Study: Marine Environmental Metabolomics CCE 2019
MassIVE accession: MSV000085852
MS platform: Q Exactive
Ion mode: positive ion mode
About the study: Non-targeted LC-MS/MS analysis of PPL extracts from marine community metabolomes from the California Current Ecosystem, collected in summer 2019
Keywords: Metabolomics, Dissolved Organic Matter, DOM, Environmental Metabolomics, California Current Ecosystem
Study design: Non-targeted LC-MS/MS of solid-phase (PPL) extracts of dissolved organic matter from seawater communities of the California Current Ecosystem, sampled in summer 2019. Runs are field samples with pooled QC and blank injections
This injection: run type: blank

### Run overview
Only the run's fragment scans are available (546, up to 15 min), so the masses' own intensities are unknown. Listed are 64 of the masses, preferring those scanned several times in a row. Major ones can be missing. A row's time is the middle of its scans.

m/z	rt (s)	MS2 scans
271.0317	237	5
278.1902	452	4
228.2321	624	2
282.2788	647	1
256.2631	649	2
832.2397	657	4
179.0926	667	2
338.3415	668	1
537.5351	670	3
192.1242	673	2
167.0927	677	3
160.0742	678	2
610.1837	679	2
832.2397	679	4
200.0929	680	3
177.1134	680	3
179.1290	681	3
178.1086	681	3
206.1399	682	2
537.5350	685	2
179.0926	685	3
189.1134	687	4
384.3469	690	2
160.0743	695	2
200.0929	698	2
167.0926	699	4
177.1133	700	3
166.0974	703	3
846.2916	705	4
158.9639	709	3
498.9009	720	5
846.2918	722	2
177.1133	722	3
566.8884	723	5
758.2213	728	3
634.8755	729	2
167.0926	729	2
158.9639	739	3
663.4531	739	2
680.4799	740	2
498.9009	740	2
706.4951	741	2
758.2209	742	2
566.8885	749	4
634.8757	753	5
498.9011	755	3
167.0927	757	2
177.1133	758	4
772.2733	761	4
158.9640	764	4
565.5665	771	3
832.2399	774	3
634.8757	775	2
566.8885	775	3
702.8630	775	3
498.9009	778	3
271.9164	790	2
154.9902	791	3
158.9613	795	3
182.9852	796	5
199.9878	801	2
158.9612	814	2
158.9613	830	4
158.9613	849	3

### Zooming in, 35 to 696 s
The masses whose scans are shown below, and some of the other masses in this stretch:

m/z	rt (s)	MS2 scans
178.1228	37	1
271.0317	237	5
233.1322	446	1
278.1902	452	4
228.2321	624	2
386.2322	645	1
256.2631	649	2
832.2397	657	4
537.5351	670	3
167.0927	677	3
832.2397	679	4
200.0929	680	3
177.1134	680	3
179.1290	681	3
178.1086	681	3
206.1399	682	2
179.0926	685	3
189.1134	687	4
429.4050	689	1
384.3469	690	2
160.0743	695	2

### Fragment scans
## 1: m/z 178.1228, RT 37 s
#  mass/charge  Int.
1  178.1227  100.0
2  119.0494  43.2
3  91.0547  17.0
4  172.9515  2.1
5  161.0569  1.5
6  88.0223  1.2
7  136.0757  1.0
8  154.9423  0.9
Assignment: Ion formula C11H16NO+; adduct and structure open.
Peak assignments: 91.0547 = C7H7+ (C4H9NO lost); 119.0494 = C8H7O+ (C3H9N lost); 178.1227 = precursor

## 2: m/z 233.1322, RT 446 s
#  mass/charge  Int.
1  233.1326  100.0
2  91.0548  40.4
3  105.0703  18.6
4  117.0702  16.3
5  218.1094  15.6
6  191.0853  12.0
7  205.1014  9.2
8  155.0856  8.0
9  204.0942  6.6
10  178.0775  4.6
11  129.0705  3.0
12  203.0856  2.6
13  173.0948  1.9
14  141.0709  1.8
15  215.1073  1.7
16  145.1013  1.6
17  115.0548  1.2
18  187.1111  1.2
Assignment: Ion formula C18H17+; adduct and structure open.
Peak assignments: 91.0548 = C7H7+; 105.0703 = C8H9+; 117.0702 = C9H9+; 129.0705 = C10H9+; 141.0709 = C11H9+ (C7H8 lost); 155.0856 = C12H11+ (C6H6 lost); 178.0775 = C14H10+•; 203.0856 = C16H11+ (C2H6 lost); 204.0942 = C16H12+•; 205.1014 = C16H13+ (C2H4 lost); 218.1094 = C17H14+•; 233.1326 = precursor

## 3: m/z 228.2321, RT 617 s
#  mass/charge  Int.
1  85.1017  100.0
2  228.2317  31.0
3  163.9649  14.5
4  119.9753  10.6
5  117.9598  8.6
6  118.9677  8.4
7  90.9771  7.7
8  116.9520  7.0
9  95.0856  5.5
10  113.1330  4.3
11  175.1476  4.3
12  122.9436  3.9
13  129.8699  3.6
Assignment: Ion formula C14H30NO+; adduct and structure open.
Peak assignments: 85.1017 = C6H13+; 95.0856 = C7H11+; 113.1330 = C8H17+; 228.2317 = precursor

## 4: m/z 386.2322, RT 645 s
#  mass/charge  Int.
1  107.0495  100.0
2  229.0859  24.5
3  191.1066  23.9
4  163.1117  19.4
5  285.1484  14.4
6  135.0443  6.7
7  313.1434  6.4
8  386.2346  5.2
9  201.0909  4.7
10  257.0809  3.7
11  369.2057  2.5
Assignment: Ion C23H32NO4+, likely [M+NH4]+ of C23H28O4; structure open. Class: Benzene and substituted derivatives.
Candidates for C23H28O4 [M+NH4]+, with the chance of each: CC(C)(C)c1cc(C=O)cc(Cc2cc(C=O)cc(C(C)(C)C)c2O)c1O (12%); CC(C)(C)c1cc(Cc2ccc(OC=O)c(C(C)(C)C)c2)ccc1OC=O (in silico) (3%); none of these (85%)
Peak assignments: 107.0495 = C7H7O+; 135.0443 = C8H7O2+; 163.1117 = C11H15O+; 191.1066 = C12H15O2+; 201.0909 = C13H13O2+; 229.0859 = C14H13O3+; 386.2346 = precursor

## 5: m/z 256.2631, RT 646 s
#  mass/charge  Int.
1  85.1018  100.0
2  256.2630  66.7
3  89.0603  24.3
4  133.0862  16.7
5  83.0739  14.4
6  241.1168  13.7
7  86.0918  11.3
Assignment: Ion formula C16H34NO+; adduct and structure open.
Candidates for C16H33NO [M+H]+, with the chance of each: N-pentadecylformamide, CCCCCCCCCCCCCCCNC=O (7%); N-pentadecan-2-ylformamide, CCCCCCCCCCCCCC(C)NC=O (6%); Palmitamide, CCCCCCCCCCCCCCCC(N)=O (5%); N-tetradecylacetamide, CCCCCCCCCCCCCCNC(C)=O (3%); none of these (79%)
Peak assignments: 85.1018 = C6H13+; 256.2630 = precursor

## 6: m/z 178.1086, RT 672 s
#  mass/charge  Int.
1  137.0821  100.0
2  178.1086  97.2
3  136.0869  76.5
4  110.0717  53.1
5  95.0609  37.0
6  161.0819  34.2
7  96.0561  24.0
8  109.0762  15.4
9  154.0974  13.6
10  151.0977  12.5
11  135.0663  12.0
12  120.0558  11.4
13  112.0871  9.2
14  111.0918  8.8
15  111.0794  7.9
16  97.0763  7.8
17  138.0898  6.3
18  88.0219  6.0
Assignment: Ion formula C8H12N5+; adduct and structure open.
Peak assignments: 95.0609 = C5H7N2+ (C3H5N3 lost); 96.0561 = C4H6N3+ (C4H6N2 lost); 97.0763 = C5H9N2+ (C3H3N3 lost); 109.0762 = C6H9N2+ (C2H3N3 lost); 110.0717 = C5H8N3+ (C3H4N2 lost); 111.0918 = C6H11N2+ (C2HN3 lost); 112.0871 = C5H10N3+ (C3H2N2 lost); 120.0558 = C6H6N3+ (C2H6N2 lost); 135.0663 = C6H7N4+ (C2H5N lost); 136.0869 = C7H10N3+ (CH2N2 lost); 137.0821 = C6H9N4+ (C2H3N lost); 151.0977 = C7H11N4+ (HCN lost); 161.0819 = C8H9N4+ (NH3 lost); 178.1086 = precursor

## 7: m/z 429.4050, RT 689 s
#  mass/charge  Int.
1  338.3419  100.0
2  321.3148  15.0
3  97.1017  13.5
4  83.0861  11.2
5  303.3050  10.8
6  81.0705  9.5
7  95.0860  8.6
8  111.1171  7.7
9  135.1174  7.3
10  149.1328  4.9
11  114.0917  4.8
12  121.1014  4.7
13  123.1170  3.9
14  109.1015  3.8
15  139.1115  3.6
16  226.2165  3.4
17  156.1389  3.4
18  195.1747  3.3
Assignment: Ion formula C25H53N2O3+; adduct and structure open.
Peak assignments: 81.0705 = C6H9+; 83.0861 = C6H11+; 95.0860 = C7H11+; 97.1017 = C7H13+; 111.1171 = C8H15+; 114.0917 = C6H12NO+; 121.1014 = C9H13+; 135.1174 = C10H15+; 149.1328 = C11H17+; 303.3050 = C22H39+; 338.3419 = C22H44NO+ (C3H9NO2 lost)

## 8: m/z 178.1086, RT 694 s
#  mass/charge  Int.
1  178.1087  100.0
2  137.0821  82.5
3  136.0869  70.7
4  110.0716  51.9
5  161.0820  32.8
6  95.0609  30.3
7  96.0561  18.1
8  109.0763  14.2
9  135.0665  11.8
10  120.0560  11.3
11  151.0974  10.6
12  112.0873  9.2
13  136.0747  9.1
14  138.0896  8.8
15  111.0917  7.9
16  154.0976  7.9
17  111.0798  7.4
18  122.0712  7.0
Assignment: Ion formula C8H12N5+; adduct and structure open.
Peak assignments: 95.0609 = C5H7N2+ (C3H5N3 lost); 96.0561 = C4H6N3+ (C4H6N2 lost); 109.0763 = C6H9N2+ (C2H3N3 lost); 110.0716 = C5H8N3+ (C3H4N2 lost); 111.0917 = C6H11N2+ (C2HN3 lost); 112.0873 = C5H10N3+ (C3H2N2 lost); 120.0560 = C6H6N3+ (C2H6N2 lost); 122.0712 = C6H8N3+ (C2H4N2 lost); 135.0665 = C6H7N4+ (C2H5N lost); 136.0747 = C6H8N4+•; 136.0869 = C7H10N3+ (CH2N2 lost); 137.0821 = C6H9N4+ (C2H3N lost); 161.0820 = C8H9N4+ (NH3 lost); 178.1087 = precursor

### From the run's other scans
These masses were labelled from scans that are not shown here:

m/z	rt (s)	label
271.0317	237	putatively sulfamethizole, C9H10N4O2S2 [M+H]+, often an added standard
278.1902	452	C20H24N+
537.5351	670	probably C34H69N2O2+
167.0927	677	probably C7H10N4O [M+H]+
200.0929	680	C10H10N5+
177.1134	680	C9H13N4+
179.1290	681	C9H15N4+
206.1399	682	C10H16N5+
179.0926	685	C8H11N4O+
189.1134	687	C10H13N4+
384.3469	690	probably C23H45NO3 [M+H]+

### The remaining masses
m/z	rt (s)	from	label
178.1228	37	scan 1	C11H16NO+
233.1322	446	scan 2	C18H17+
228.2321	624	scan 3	C14H30NO+
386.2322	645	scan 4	probably C23H28O4 [M+NH4]+
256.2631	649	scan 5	C16H34NO+
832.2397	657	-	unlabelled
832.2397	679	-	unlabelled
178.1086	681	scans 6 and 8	C8H12N5+
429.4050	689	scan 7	C25H53N2O3+
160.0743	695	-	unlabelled